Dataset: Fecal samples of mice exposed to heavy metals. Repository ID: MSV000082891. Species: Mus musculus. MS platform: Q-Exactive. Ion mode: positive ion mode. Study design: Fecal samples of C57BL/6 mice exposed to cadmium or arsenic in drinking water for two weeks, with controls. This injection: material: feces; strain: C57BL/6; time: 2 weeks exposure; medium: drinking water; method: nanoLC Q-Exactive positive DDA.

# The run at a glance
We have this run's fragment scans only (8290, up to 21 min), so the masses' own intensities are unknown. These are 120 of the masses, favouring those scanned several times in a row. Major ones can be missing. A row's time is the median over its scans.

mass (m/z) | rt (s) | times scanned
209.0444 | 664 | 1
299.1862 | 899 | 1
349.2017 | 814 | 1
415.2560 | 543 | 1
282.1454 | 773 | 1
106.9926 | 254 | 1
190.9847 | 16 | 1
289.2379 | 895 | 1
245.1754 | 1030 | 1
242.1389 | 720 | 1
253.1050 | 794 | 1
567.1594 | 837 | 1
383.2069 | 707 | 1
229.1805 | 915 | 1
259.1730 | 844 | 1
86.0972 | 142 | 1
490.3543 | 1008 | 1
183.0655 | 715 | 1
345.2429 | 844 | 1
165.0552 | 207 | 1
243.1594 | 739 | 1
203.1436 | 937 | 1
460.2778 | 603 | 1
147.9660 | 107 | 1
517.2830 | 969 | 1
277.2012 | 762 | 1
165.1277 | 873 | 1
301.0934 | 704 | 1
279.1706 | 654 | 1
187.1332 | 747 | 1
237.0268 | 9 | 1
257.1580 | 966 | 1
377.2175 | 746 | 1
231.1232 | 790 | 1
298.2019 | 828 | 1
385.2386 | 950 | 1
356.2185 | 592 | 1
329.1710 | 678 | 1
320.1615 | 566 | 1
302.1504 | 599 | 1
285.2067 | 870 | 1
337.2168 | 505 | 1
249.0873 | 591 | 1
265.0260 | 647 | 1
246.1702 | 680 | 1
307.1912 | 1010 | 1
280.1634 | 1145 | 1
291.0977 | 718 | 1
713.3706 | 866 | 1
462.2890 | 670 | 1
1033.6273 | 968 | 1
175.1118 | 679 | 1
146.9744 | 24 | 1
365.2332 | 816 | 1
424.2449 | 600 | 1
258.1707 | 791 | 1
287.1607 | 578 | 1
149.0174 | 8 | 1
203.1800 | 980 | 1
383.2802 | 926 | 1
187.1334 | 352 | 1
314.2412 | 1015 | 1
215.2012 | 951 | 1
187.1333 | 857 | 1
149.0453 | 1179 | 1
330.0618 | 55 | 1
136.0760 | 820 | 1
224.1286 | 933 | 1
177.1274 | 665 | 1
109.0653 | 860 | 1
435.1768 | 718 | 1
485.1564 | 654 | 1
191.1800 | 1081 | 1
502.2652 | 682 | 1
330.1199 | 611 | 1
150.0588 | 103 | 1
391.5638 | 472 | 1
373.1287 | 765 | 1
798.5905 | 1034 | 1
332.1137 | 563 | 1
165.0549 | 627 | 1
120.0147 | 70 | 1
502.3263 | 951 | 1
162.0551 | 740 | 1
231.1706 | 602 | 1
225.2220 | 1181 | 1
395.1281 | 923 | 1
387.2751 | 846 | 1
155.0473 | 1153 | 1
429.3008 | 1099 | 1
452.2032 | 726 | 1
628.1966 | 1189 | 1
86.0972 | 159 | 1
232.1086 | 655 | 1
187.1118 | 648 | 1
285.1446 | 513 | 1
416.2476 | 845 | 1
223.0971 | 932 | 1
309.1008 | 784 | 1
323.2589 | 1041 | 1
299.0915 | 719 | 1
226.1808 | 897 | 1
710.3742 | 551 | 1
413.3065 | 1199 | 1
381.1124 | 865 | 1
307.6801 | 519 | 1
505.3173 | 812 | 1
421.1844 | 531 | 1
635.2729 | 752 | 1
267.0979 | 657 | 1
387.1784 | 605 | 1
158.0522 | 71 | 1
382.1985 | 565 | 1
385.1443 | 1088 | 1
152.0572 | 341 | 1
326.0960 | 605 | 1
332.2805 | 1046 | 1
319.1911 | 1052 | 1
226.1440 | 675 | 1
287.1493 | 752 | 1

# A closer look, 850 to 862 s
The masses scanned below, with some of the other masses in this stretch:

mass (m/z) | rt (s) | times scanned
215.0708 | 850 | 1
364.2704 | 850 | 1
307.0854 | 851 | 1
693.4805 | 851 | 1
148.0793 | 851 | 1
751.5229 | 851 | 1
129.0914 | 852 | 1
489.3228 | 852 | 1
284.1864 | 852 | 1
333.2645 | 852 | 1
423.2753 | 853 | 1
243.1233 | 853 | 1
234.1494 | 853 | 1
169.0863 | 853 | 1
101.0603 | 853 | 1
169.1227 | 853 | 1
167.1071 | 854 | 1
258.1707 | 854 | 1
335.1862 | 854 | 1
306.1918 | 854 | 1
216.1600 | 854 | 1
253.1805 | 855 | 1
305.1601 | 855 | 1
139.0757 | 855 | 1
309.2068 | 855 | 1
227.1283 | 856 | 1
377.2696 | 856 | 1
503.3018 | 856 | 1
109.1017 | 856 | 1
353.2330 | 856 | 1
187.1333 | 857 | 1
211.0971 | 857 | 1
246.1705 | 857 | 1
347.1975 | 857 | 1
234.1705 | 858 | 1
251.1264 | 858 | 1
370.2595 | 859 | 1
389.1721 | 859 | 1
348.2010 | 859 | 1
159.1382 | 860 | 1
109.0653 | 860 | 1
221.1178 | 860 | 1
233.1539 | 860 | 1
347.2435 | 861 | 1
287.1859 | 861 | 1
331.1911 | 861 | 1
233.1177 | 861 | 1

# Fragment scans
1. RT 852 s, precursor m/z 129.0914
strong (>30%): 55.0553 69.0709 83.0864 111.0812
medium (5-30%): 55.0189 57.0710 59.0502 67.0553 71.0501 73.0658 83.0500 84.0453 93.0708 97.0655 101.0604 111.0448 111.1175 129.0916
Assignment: Ion C7H13O2+, likely [M+H]+ of C7H12O2; structure open.
Assigned peaks:
- 129.0916 = C7H13O2+ precursor
- 111.0812 = C7H11O+ (loss of H2O)
- 101.0604 = C5H9O2+ (loss of C2H4)
- 97.0655 = C6H9O+ (loss of CH4O)
- 93.0708 = C7H9+ (loss of 2 H2O)
- 83.0864 = C6H11+ (loss of CH2O2)
- 83.0500 = C5H7O+ (loss of C2H6O)
- 73.0658 = C4H9O+ (loss of C3H4O)
- 71.0501 = C4H7O+ (loss of C3H6O)
- 69.0709 = C5H9+ (loss of C2H4O2)
- 67.0553 = C5H7+ (loss of C2H6O2)
- 59.0502 = C3H7O+ (loss of C4H6O)
- 57.0710 = C4H9+ (loss of C3H4O2)
- 55.0553 = C4H7+ (loss of C3H6O2)
- 55.0189 = C3H3O+ (loss of C4H10O)

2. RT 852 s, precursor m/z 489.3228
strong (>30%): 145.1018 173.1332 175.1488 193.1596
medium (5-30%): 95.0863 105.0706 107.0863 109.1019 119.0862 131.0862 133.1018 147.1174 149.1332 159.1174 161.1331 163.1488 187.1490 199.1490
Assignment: Ion formula C29H45O6+; adduct and structure open.
Ranked candidates for C29H44O6 [M+H]+:
- CC1(C)CCC2(C(=O)O)CCC3=C(CCC4C3(C)CCC3C4(C)CC(O)C(O)C3(C)C(=O)O)C2C1 (0.11)
- something else (0.89)
Assigned peaks:
- 199.1490 = C15H19+
- 193.1596 = C13H21O+
- 187.1490 = C14H19+
- 175.1488 = C13H19+
- 173.1332 = C13H17+
- 163.1488 = C12H19+
- 161.1331 = C12H17+
- 159.1174 = C12H15+
- 149.1332 = C11H17+
- 147.1174 = C11H15+
- 145.1018 = C11H13+
- 133.1018 = C10H13+
- 131.0862 = C10H11+
- 119.0862 = C9H11+
- 109.1019 = C8H13+
- 107.0863 = C8H11+
- 105.0706 = C8H9+
- 95.0863 = C7H11+

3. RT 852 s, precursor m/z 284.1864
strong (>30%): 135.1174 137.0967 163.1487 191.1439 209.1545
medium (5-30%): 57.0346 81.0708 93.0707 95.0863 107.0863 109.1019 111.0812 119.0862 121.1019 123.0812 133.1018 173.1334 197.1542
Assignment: Ion formula C15H26NO4+; adduct and structure open.
Assigned peaks:
- 209.1545 = C13H21O2+ (loss of C2H5NO2)
- 197.1542 = C12H21O2+ (loss of C3H5NO2)
- 191.1439 = C13H19O+ (loss of C2H7NO3)
- 173.1334 = C13H17+
- 163.1487 = C12H19+
- 137.0967 = C9H13O+
- 135.1174 = C10H15+
- 133.1018 = C10H13+
- 123.0812 = C8H11O+
- 121.1019 = C9H13+
- 119.0862 = C9H11+
- 111.0812 = C7H11O+
- 109.1019 = C8H13+
- 107.0863 = C8H11+
- 95.0863 = C7H11+
- 93.0707 = C7H9+
- 81.0708 = C6H9+
- 57.0346 = C3H5O+

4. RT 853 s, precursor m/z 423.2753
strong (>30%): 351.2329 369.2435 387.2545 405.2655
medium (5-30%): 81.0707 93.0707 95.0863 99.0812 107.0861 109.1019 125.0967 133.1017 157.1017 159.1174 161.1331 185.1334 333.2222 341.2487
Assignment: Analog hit: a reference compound | CC(CCC(=O)O)C1CCC2C3C(=O)C(O)C4CC(O)CCC4(C)C3CCC12C | [M+H]+ | delta +15.9949 | +O. 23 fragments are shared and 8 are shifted. So [M+H]+ of C24H38O6. Treat the relationship as a lead only.
Assigned peaks:
- 405.2655 = C24H37O5+ (loss of H2O)
- 387.2545 = C24H35O4+ (loss of 2 H2O)
- 369.2435 = C24H33O3+ (loss of 3 H2O)
- 351.2329 = C24H31O2+
- 341.2487 = C23H33O2+
- 333.2222 = C24H29O+
- 185.1334 = C14H17+
- 161.1331 = C12H17+
- 159.1174 = C12H15+
- 157.1017 = C12H13+
- 133.1017 = C10H13+
- 125.0967 = C8H13O+
- 109.1019 = C8H13+
- 107.0861 = C8H11+
- 95.0863 = C7H11+
- 93.0707 = C7H9+
- 81.0707 = C6H9+

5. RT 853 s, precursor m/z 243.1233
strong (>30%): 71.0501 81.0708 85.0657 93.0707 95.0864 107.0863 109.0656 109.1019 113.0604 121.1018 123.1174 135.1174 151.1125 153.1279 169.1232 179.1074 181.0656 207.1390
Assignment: Ion formula C12H19O5+; adduct and structure open.
Assigned peaks:
- 179.1074 = C11H15O2+ (loss of CH2O2 + H2O)
- 169.1232 = C10H17O2+ (loss of C2H2O3)
- 153.1279 = C10H17O+ (loss of C2H2O4)
- 151.1125 = C10H15O+ (loss of C2H4O4)
- 135.1174 = C10H15+
- 123.1174 = C9H15+
- 121.1018 = C9H13+
- 113.0604 = C6H9O2+
- 109.1019 = C8H13+
- 109.0656 = C7H9O+
- 107.0863 = C8H11+
- 95.0864 = C7H11+
- 93.0707 = C7H9+
- 85.0657 = C5H9O+
- 81.0708 = C6H9+
- 71.0501 = C4H7O+

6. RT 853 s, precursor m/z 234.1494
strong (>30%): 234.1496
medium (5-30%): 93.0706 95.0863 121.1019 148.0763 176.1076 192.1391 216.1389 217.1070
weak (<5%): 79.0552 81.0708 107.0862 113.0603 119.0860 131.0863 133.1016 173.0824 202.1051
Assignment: Ion formula C14H20NO2+; adduct and structure open.
Assigned peaks:
- 234.1496 = C14H20NO2+ precursor
- 216.1389 = C14H18NO+ (loss of H2O)
- 192.1391 = C12H18NO+ (loss of C2H2O)
- 176.1076 = C11H14NO+ (loss of C3H6O)
- 148.0763 = C9H10NO+ (loss of C5H10O)
- 133.1016 = C10H13+
- 131.0863 = C10H11+
- 121.1019 = C9H13+
- 119.0860 = C9H11+
- 113.0603 = C6H9O2+
- 107.0862 = C8H11+
- 95.0863 = C7H11+
- 93.0706 = C7H9+
- 81.0708 = C6H9+
- 79.0552 = C6H7+

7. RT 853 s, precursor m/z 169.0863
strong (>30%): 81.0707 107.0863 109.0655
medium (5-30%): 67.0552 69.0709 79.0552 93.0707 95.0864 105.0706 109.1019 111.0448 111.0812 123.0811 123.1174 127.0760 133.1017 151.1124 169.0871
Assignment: Ion formula C9H13O3+; adduct and structure open.
Assigned peaks:
- 169.0871 = C9H13O3+ precursor
- 127.0760 = C7H11O2+ (loss of C2H2O)
- 123.0811 = C8H11O+ (loss of CH2O2)
- 111.0812 = C7H11O+ (loss of C2H2O2)
- 111.0448 = C6H7O2+ (loss of C3H6O)
- 109.0655 = C7H9O+ (loss of C2H4O2)
- 107.0863 = C8H11+ (loss of CH2O3)
- 105.0706 = C8H9+ (loss of CH2O2 + H2O)
- 95.0864 = C7H11+ (loss of C2H2O3)
- 93.0707 = C7H9+ (loss of C2H4O3)
- 81.0707 = C6H9+ (loss of C3H4O3)
- 79.0552 = C6H7+ (loss of C3H6O3)
- 69.0709 = C5H9+
- 67.0552 = C5H7+

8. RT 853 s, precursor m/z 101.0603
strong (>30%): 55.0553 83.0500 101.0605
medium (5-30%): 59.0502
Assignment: Ion formula C5H9O2+; adduct and structure open. Class: Lactones.
Assigned peaks:
- 101.0605 = C5H9O2+ precursor
- 83.0500 = C5H7O+ (loss of H2O)
- 59.0502 = C3H7O+ (loss of C2H2O)
- 55.0553 = C4H7+ (loss of CH2O2)

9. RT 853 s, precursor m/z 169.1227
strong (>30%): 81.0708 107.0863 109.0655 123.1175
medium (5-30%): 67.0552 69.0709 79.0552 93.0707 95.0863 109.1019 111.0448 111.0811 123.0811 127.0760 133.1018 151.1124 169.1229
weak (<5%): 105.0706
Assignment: Ion formula C10H17O2+; adduct and structure open.
Assigned peaks:
- 169.1229 = C10H17O2+ precursor
- 151.1124 = C10H15O+ (loss of H2O)
- 133.1018 = C10H13+ (loss of 2 H2O)
- 127.0760 = C7H11O2+ (loss of C3H6)
- 123.1175 = C9H15+ (loss of CH2O2)
- 123.0811 = C8H11O+ (loss of C2H6O)
- 111.0811 = C7H11O+ (loss of C3H6O)
- 111.0448 = C6H7O2+ (loss of C4H10)
- 109.1019 = C8H13+ (loss of C2H4O2)
- 109.0655 = C7H9O+ (loss of C3H8O)
- 107.0863 = C8H11+ (loss of C2H6O2)
- 105.0706 = C8H9+
- 95.0863 = C7H11+ (loss of C3H6O2)
- 93.0707 = C7H9+ (loss of C3H8O2)
- 81.0708 = C6H9+ (loss of C4H8O2)
- 79.0552 = C6H7+ (loss of C4H10O2)
- 69.0709 = C5H9+
- 67.0552 = C5H7+

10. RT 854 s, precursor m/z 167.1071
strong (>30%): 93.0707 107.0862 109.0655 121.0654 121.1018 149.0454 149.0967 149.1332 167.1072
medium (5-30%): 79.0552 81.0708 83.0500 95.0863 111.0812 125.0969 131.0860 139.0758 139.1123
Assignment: Ion formula C10H15O2+; adduct and structure open.
Assigned peaks:
- 167.1072 = C10H15O2+ precursor
- 149.0967 = C10H13O+ (loss of H2O)
- 139.1123 = C9H15O+ (loss of CO)
- 139.0758 = C8H11O2+ (loss of C2H4)
- 131.0860 = C10H11+ (loss of 2 H2O)
- 125.0969 = C8H13O+ (loss of C2H2O)
- 121.1018 = C9H13+ (loss of CH2O2)
- 121.0654 = C8H9O+ (loss of C2H6O)
- 111.0812 = C7H11O+ (loss of C3H4O)
- 109.0655 = C7H9O+ (loss of C3H6O)
- 107.0862 = C8H11+ (loss of C2H4O2)
- 95.0863 = C7H11+ (loss of C3H4O2)
- 93.0707 = C7H9+ (loss of C3H6O2)
- 83.0500 = C5H7O+ (loss of C5H8O)
- 81.0708 = C6H9+ (loss of C4H6O2)
- 79.0552 = C6H7+ (loss of C4H8O2)

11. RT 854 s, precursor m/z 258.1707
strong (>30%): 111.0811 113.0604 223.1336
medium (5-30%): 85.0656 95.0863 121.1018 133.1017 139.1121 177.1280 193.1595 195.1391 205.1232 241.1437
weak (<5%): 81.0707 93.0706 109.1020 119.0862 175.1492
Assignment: Ion formula C13H24NO4+; adduct and structure open.
Assigned peaks:
- 241.1437 = C13H21O4+ (loss of NH3)
- 223.1336 = C13H19O3+ (loss of H2O + NH3)
- 205.1232 = C13H17O2+ (loss of 2 H2O + NH3)
- 195.1391 = C12H19O2+ (loss of CH5NO2)
- 177.1280 = C12H17O+
- 139.1121 = C9H15O+
- 133.1017 = C10H13+
- 121.1018 = C9H13+
- 119.0862 = C9H11+
- 113.0604 = C6H9O2+
- 111.0811 = C7H11O+
- 109.1020 = C8H13+
- 95.0863 = C7H11+
- 93.0706 = C7H9+
- 85.0656 = C5H9O+
- 81.0707 = C6H9+

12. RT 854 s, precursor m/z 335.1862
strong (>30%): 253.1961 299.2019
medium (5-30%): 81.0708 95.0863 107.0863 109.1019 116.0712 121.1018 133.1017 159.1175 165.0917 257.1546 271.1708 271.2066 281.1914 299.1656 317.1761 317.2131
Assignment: Ion formula C19H27O5+; adduct and structure open.
Assigned peaks:
- 317.1761 = C19H25O4+ (loss of H2O)
- 299.1656 = C19H23O3+ (loss of 2 H2O)
- 271.1708 = C18H23O2+ (loss of CH2O2 + H2O)
- 257.1546 = C17H21O2+ (loss of C2H6O3)
- 165.0917 = C10H13O2+
- 159.1175 = C12H15+
- 133.1017 = C10H13+
- 121.1018 = C9H13+
- 109.1019 = C8H13+
- 107.0863 = C8H11+
- 95.0863 = C7H11+
- 81.0708 = C6H9+

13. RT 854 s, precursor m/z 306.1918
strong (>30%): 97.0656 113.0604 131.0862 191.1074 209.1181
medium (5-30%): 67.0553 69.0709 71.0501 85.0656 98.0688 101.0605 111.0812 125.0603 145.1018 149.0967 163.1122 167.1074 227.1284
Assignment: Ion C14H28NO6+, likely [M+NH4]+ of C14H24O6; structure open.
Assigned peaks:
- 227.1284 = C12H19O4+
- 209.1181 = C12H17O3+
- 191.1074 = C12H15O2+
- 167.1074 = C10H15O2+
- 163.1122 = C11H15O+
- 149.0967 = C10H13O+
- 145.1018 = C11H13+
- 131.0862 = C10H11+
- 125.0603 = C7H9O2+
- 113.0604 = C6H9O2+
- 111.0812 = C7H11O+
- 101.0605 = C5H9O2+
- 97.0656 = C6H9O+
- 85.0656 = C5H9O+
- 71.0501 = C4H7O+
- 69.0709 = C5H9+
- 67.0553 = C5H7+

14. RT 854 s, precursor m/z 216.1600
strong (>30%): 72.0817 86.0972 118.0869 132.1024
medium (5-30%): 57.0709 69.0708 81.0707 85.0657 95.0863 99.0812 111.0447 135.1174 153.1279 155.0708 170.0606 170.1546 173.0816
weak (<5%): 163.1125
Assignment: Ion C11H22NO3+, likely [M+H]+ of C11H21NO3; structure open. Class: Carboxylic acids and derivatives.
Assigned peaks:
- 170.1546 = C10H20NO+ (loss of CH2O2)
- 163.1125 = C11H15O+ (loss of 2 H2O + NH3)
- 153.1279 = C10H17O+ (loss of CH5NO2)
- 135.1174 = C10H15+
- 132.1024 = C6H14NO2+ (loss of C5H8O)
- 118.0869 = C5H12NO2+ (loss of C6H10O)
- 111.0447 = C6H7O2+
- 99.0812 = C6H11O+
- 95.0863 = C7H11+
- 86.0972 = C5H12N+
- 85.0657 = C5H9O+
- 81.0707 = C6H9+
- 72.0817 = C4H10N+
- 69.0708 = C5H9+
- 57.0709 = C4H9+

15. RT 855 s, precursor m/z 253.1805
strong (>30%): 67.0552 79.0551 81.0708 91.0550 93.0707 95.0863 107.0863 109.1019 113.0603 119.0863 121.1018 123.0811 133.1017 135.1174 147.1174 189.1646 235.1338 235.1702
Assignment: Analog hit: 5-hydroxyculmorin | CC1(C)C(O)CCC2(C)C3C(O)CC2(C)C(O)C31 | [M+H-H2O]+ | delta +15.9949 | +O. 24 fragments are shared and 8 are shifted. Ion formula C15H25O3+. Treat the relationship as a lead only.
Assigned peaks:
- 235.1702 = C15H23O2+ (loss of H2O)
- 147.1174 = C11H15+
- 135.1174 = C10H15+
- 133.1017 = C10H13+
- 123.0811 = C8H11O+
- 121.1018 = C9H13+
- 119.0863 = C9H11+
- 113.0603 = C6H9O2+
- 109.1019 = C8H13+
- 107.0863 = C8H11+
- 95.0863 = C7H11+
- 93.0707 = C7H9+
- 91.0550 = C7H7+
- 81.0708 = C6H9+
- 79.0551 = C6H7+
- 67.0552 = C5H7+

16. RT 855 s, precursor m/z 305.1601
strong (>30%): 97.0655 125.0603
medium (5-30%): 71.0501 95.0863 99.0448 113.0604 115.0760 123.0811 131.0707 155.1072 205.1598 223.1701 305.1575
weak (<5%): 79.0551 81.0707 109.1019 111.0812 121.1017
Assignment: Tentative composition C14H25O7+.
Assigned peaks:
- 155.1072 = C9H15O2+
- 131.0707 = C6H11O3+
- 125.0603 = C7H9O2+
- 123.0811 = C8H11O+
- 115.0760 = C6H11O2+
- 113.0604 = C6H9O2+
- 109.1019 = C8H13+
- 99.0448 = C5H7O2+
- 97.0655 = C6H9O+
- 95.0863 = C7H11+
- 81.0707 = C6H9+
- 71.0501 = C4H7O+

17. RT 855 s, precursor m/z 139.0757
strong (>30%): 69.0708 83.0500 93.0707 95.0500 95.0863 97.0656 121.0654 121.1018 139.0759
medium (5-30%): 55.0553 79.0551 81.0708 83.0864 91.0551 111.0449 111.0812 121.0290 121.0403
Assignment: Ion C8H11O2+, likely [M+H]+ of C8H10O2; structure open.
Assigned peaks:
- 139.0759 = C8H11O2+ precursor
- 121.0654 = C8H9O+ (loss of H2O)
- 111.0812 = C7H11O+ (loss of CO)
- 111.0449 = C6H7O2+ (loss of C2H4)
- 97.0656 = C6H9O+ (loss of C2H2O)
- 95.0863 = C7H11+ (loss of CO2)
- 95.0500 = C6H7O+ (loss of C2H4O)
- 93.0707 = C7H9+ (loss of CH2O2)
- 91.0551 = C7H7+ (loss of CH4O2)
- 83.0864 = C6H11+ (loss of C2O2)
- 83.0500 = C5H7O+ (loss of C3H4O)
- 81.0708 = C6H9+ (loss of C2H2O2)
- 79.0551 = C6H7+ (loss of C2H4O2)
- 69.0708 = C5H9+ (loss of C3H2O2)
- 55.0553 = C4H7+ (loss of C4H4O2)

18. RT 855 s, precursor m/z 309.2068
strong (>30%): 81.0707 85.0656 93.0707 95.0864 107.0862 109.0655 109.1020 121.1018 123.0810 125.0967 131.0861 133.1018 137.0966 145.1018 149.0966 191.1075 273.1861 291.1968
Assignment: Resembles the [M+H-2H2O]+ spectrum of FA 18:2;O3 (m/z 293.2111); the precursor differs by +O. (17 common, 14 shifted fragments) Ion formula C18H29O4+. The link is tentative.
Assigned peaks:
- 291.1968 = C18H27O3+ (loss of H2O)
- 273.1861 = C18H25O2+ (loss of 2 H2O)
- 149.0966 = C10H13O+
- 145.1018 = C11H13+
- 137.0966 = C9H13O+
- 133.1018 = C10H13+
- 131.0861 = C10H11+
- 125.0967 = C8H13O+
- 123.0810 = C8H11O+
- 121.1018 = C9H13+
- 109.1020 = C8H13+
- 109.0655 = C7H9O+
- 107.0862 = C8H11+
- 95.0864 = C7H11+
- 93.0707 = C7H9+
- 85.0656 = C5H9O+
- 81.0707 = C6H9+

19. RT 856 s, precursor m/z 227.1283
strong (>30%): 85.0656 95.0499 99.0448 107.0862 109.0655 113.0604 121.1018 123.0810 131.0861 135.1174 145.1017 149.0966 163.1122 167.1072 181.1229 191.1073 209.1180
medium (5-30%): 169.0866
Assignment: Ion formula C12H19O4+; adduct and structure open.
Assigned peaks:
- 209.1180 = C12H17O3+ (loss of H2O)
- 191.1073 = C12H15O2+ (loss of 2 H2O)
- 181.1229 = C11H17O2+ (loss of CH2O2)
- 169.0866 = C9H13O3+ (loss of C3H6O)
- 167.1072 = C10H15O2+ (loss of C2H4O2)
- 163.1122 = C11H15O+ (loss of CH2O2 + H2O)
- 149.0966 = C10H13O+ (loss of C2H6O3)
- 145.1017 = C11H13+
- 135.1174 = C10H15+ (loss of C2H4O4)
- 131.0861 = C10H11+
- 123.0810 = C8H11O+
- 121.1018 = C9H13+
- 113.0604 = C6H9O2+
- 109.0655 = C7H9O+
- 107.0862 = C8H11+
- 99.0448 = C5H7O2+
- 95.0499 = C6H7O+
- 85.0656 = C5H9O+

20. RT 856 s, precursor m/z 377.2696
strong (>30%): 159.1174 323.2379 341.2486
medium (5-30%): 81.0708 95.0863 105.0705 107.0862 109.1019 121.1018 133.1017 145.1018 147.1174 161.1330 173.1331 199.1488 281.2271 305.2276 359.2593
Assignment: [M+H-H2O]+ of C23H38O5; best candidate, uncertain: Norcholic acid, CC(CC(=O)O)C1CCC2C3C(O)CC4CC(O)CCC4(C)C3CC(O)C12C. Class: Steroids and steroid derivatives.
Ranked candidates:
- Norcholic acid, CC(CC(=O)O)C1CCC2C3C(O)CC4CC(O)CCC4(C)C3CC(O)C12C as [M+H-H2O]+ (0.57)
- Noravicholic acid, CC(CC(=O)O)C1C(O)CC2C3C(O)CC4CC(O)CCC4(C)C3CCC21C as [M+H-H2O]+ (0.06)
- CC(CC(=O)O)C1CCC2C3C=CC4CC(O)CCC4(C)C3CC(O)C12C as [M+H]+ (0.05)
- Norhyocholic acid, CC(CC(=O)O)C1CCC2C3C(O)C(O)C4CC(O)CCC4(C)C3CCC12C as [M+H-H2O]+ (0.03)
- something else (0.29)
Assigned peaks:
- 359.2593 = C23H35O3+ (loss of H2O)
- 341.2486 = C23H33O2+ (loss of 2 H2O)
- 323.2379 = C23H31O+ (loss of 3 H2O)
- 305.2276 = C23H29+
- 281.2271 = C21H29+
- 199.1488 = C15H19+
- 173.1331 = C13H17+
- 161.1330 = C12H17+
- 159.1174 = C12H15+
- 147.1174 = C11H15+
- 145.1018 = C11H13+
- 133.1017 = C10H13+
- 121.1018 = C9H13+
- 109.1019 = C8H13+
- 107.0862 = C8H11+
- 105.0705 = C8H9+
- 95.0863 = C7H11+
- 81.0708 = C6H9+

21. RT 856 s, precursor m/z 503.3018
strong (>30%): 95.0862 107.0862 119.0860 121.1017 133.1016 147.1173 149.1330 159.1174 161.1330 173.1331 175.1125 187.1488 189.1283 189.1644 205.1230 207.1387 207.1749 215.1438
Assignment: Ion C29H43O7+, likely [M+H]+ of C29H42O7; structure open.
Assigned peaks:
- 215.1438 = C15H19O+
- 207.1749 = C14H23O+
- 207.1387 = C13H19O2+
- 205.1230 = C13H17O2+
- 189.1644 = C14H21+
- 189.1283 = C13H17O+
- 187.1488 = C14H19+
- 175.1125 = C12H15O+
- 173.1331 = C13H17+
- 161.1330 = C12H17+
- 159.1174 = C12H15+
- 149.1330 = C11H17+
- 147.1173 = C11H15+
- 133.1016 = C10H13+
- 121.1017 = C9H13+
- 119.0860 = C9H11+
- 107.0862 = C8H11+
- 95.0862 = C7H11+

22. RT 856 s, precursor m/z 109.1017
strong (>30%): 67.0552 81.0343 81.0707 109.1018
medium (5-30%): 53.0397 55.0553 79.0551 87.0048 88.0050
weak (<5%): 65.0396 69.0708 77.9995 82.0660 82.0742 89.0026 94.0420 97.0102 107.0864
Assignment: Ion formula C8H13+; adduct and structure open.
Assigned peaks:
- 109.1018 = C8H13+ precursor
- 81.0707 = C6H9+ (loss of C2H4)
- 79.0551 = C6H7+ (loss of C2H6)
- 67.0552 = C5H7+ (loss of C3H6)
- 55.0553 = C4H7+ (loss of C4H6)
- 53.0397 = C4H5+ (loss of C4H8)

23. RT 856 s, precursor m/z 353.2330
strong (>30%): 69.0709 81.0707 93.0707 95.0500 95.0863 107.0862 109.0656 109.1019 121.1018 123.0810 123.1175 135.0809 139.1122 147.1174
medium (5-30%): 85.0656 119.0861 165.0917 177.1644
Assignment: Ion C20H33O5+, likely [M+H]+ of C20H32O5; structure open.
Assigned peaks:
- 177.1644 = C13H21+
- 165.0917 = C10H13O2+
- 147.1174 = C11H15+
- 139.1122 = C9H15O+
- 135.0809 = C9H11O+
- 123.1175 = C9H15+
- 123.0810 = C8H11O+
- 121.1018 = C9H13+
- 119.0861 = C9H11+
- 109.1019 = C8H13+
- 109.0656 = C7H9O+
- 107.0862 = C8H11+
- 95.0863 = C7H11+
- 95.0500 = C6H7O+
- 93.0707 = C7H9+
- 85.0656 = C5H9O+
- 81.0707 = C6H9+
- 69.0709 = C5H9+

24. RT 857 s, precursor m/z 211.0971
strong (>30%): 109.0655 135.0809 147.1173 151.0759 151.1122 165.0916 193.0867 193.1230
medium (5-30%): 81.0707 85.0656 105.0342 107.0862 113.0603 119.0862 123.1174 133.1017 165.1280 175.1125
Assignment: Ion formula C11H15O4+; adduct and structure open.
Assigned peaks:
- 193.0867 = C11H13O3+ (loss of H2O)
- 165.0916 = C10H13O2+ (loss of CH2O2)
- 151.0759 = C9H11O2+ (loss of C2H4O2)
- 135.0809 = C9H11O+ (loss of C2H4O3)
- 133.1017 = C10H13+ (loss of CH2O4)
- 123.1174 = C9H15+ (loss of C2O4)
- 119.0862 = C9H11+ (loss of C2H4O4)
- 113.0603 = C6H9O2+ (loss of C5H6O2)
- 109.0655 = C7H9O+
- 107.0862 = C8H11+
- 105.0342 = C7H5O+
- 85.0656 = C5H9O+
- 81.0707 = C6H9+

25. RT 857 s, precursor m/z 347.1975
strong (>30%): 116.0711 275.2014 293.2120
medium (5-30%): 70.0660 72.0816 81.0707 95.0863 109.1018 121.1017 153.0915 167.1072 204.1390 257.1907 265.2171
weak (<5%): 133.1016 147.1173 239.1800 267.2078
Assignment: Ion C19H27N2O4+, likely [M+H]+ of C19H26N2O4; structure open. Class: Carboxylic acids and derivatives.
Ranked candidates for C19H26N2O4 [M+H]+:
- CC(C)C(NC(=O)CCc1ccccc1)C(=O)N1CCCC1C(=O)O (0.24)
- something else (0.76)
Assigned peaks:
- 275.2014 = C18H27O2+ (loss of CN2O2)
- 257.1907 = C18H25O+ (loss of CH2N2O3)
- 204.1390 = C13H18NO+
- 167.1072 = C10H15O2+
- 153.0915 = C9H13O2+
- 133.1016 = C10H13+
- 121.1017 = C9H13+
- 116.0711 = C5H10NO2+
- 109.1018 = C8H13+
- 95.0863 = C7H11+
- 81.0707 = C6H9+
- 72.0816 = C4H10N+
- 70.0660 = C4H8N+

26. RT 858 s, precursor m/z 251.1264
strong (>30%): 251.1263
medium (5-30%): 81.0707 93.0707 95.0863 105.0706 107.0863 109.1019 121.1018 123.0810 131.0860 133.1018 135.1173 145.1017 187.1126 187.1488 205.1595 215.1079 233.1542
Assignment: Ion C12H20NaO4+, likely [M+Na]+ of C12H20O4; structure open.
Assigned peaks:
- 251.1263 = C12H20NaO4+ precursor
- 145.1017 = C11H13+
- 135.1173 = C10H15+
- 133.1018 = C10H13+
- 131.0860 = C10H11+
- 123.0810 = C8H11O+
- 121.1018 = C9H13+
- 109.1019 = C8H13+
- 107.0863 = C8H11+
- 105.0706 = C8H9+
- 95.0863 = C7H11+
- 93.0707 = C7H9+
- 81.0707 = C6H9+

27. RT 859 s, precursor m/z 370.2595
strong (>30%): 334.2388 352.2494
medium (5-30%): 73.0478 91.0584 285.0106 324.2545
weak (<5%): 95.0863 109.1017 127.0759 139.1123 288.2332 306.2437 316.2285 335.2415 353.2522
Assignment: Ion formula C20H36NO5+; adduct and structure open.
Assigned peaks:
- 352.2494 = C20H34NO4+ (loss of H2O)
- 334.2388 = C20H32NO3+ (loss of 2 H2O)
- 324.2545 = C19H34NO3+ (loss of CH2O2)

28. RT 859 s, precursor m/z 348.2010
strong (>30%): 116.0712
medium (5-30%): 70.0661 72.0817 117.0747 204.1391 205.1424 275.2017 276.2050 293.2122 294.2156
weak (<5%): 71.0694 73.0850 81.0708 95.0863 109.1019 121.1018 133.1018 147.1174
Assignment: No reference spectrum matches. Formula candidates: C20H30NO2S+ 0.29. Small ions: 116.0712 C5H10NO2+, 72.0817 C4H10N+, 70.0661 C4H8N+. Commonly read as 70.0661 (proline immonium), though other structures fit.

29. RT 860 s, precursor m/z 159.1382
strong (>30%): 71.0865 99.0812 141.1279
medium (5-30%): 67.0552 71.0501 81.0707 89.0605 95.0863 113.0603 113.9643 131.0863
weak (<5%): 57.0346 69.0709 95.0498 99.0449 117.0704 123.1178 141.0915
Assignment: Ion C9H19O2+, likely [M+H]+ of C9H18O2; structure open.
Ranked candidates for C9H18O2 [M+H]+:
- 1-hydroxynonan-4-one, CCCCCC(=O)CCCO (0.18)
- 1-hydroxy-7-methyloctan-4-one, CC(C)CCC(=O)CCCO (0.04)
- something else (0.78)
Assigned peaks:
- 141.1279 = C9H17O+ (loss of H2O)
- 99.0812 = C6H11O+ (loss of C3H8O)
- 95.0863 = C7H11+
- 81.0707 = C6H9+
- 71.0865 = C5H11+ (loss of C4H8O2)
- 71.0501 = C4H7O+ (loss of C5H12O)
- 67.0552 = C5H7+
- 57.0346 = C3H5O+

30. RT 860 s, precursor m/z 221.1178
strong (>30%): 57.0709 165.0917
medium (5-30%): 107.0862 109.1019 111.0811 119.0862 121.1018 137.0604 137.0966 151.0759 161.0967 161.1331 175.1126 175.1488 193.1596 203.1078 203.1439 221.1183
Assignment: Ion formula C13H17O3+; adduct and structure open.
Assigned peaks:
- 221.1183 = C13H17O3+ precursor
- 203.1078 = C13H15O2+ (loss of H2O)
- 175.1126 = C12H15O+ (loss of CH2O2)
- 165.0917 = C10H13O2+ (loss of C3H4O)
- 161.0967 = C11H13O+ (loss of C2H4O2)
- 151.0759 = C9H11O2+ (loss of C4H6O)
- 137.0966 = C9H13O+ (loss of C4H4O2)
- 137.0604 = C8H9O2+ (loss of C5H8O)
- 121.1018 = C9H13+
- 119.0862 = C9H11+
- 111.0811 = C7H11O+
- 109.1019 = C8H13+
- 107.0862 = C8H11+
- 57.0709 = C4H9+

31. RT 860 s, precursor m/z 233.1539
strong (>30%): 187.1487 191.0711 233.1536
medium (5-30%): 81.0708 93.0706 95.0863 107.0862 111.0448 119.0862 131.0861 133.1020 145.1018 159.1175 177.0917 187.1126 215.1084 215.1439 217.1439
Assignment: Ion formula C15H21O2+; adduct and structure open.
Assigned peaks:
- 233.1536 = C15H21O2+ precursor
- 215.1439 = C15H19O+ (loss of H2O)
- 187.1487 = C14H19+ (loss of CH2O2)
- 187.1126 = C13H15O+ (loss of C2H6O)
- 177.0917 = C11H13O2+ (loss of C4H8)
- 159.1175 = C12H15+ (loss of C3H6O2)
- 145.1018 = C11H13+ (loss of C4H8O2)
- 133.1020 = C10H13+
- 131.0861 = C10H11+
- 119.0862 = C9H11+
- 111.0448 = C6H7O2+
- 107.0862 = C8H11+
- 95.0863 = C7H11+
- 93.0706 = C7H9+
- 81.0708 = C6H9+

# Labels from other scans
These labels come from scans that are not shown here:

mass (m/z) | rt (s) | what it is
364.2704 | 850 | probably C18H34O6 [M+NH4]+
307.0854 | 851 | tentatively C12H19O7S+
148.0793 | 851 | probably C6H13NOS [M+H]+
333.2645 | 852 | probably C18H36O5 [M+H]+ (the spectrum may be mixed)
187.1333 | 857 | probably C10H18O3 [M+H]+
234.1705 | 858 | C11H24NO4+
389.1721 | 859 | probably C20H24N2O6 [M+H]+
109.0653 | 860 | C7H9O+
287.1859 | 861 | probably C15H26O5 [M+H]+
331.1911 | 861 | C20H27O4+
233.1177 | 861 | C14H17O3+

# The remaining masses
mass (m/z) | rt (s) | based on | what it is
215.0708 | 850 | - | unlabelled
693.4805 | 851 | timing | probably [2M+H]+ of the molecule that gives 364.2704 (C18H34O6)
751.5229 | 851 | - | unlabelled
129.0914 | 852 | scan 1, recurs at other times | probably C7H12O2 [M+H]+ (perhaps background, or a peak's tail)
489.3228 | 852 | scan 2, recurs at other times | C29H45O6+ (perhaps background, or a peak's tail)
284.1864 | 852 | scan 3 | C15H26NO4+
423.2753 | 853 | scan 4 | probably C24H38O6 [M+H]+
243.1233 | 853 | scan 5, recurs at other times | C12H19O5+ (perhaps background, or a peak's tail)
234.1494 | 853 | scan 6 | C14H20NO2+
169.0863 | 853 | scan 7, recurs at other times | C9H13O3+ (perhaps background, or a peak's tail)
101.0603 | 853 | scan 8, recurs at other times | C5H9O2+ (perhaps background, or a peak's tail)
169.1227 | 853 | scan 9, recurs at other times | C10H17O2+ (perhaps background, or a peak's tail)
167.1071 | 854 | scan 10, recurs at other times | C10H15O2+ (perhaps background, or a peak's tail)
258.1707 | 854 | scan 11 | C13H24NO4+
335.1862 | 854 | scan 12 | C19H27O5+
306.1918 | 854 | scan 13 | probably C14H24O6 [M+NH4]+
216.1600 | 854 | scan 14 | probably C11H21NO3 [M+H]+
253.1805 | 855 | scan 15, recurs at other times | C15H25O3+ (perhaps background, or a peak's tail)
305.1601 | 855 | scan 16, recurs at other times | tentatively C14H25O7+ (perhaps background, or a peak's tail)
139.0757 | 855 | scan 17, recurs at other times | probably C8H10O2 [M+H]+ (perhaps background, or a peak's tail)
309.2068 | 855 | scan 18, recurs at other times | C18H29O4+ (perhaps background, or a peak's tail)
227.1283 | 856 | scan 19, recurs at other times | C12H19O4+ (perhaps background, or a peak's tail)
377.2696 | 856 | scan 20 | tentatively Norcholic acid, C23H38O5 [M+H-H2O]+
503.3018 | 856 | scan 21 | probably C29H42O7 [M+H]+
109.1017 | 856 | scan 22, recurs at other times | C8H13+ (perhaps background, or a peak's tail)
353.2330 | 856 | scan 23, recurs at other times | probably C20H32O5 [M+H]+ (perhaps background, or a peak's tail)
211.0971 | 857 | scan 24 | C11H15O4+
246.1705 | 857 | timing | probably [M+NH4]+ of the molecule that gives 251.1264 (C12H20O4)
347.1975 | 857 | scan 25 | probably C19H26N2O4 [M+H]+
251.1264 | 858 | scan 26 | probably C12H20O4 [M+Na]+
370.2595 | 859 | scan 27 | C20H36NO5+
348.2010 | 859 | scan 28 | unlabelled
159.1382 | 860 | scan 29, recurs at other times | probably C9H18O2 [M+H]+ (perhaps background, or a peak's tail)
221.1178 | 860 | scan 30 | C13H17O3+
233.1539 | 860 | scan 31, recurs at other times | C15H21O2+ (perhaps background, or a peak's tail)
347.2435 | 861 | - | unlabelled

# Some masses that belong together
- At 850 s, 2 masses probably come from one molecule, C18H34O6: 364.2704 [M+NH4]+ and 693.4805 [2M+H]+.
- At 858 s, 2 masses probably come from one molecule, C12H20O4: 251.1264 [M+Na]+ and 246.1705 [M+NH4]+.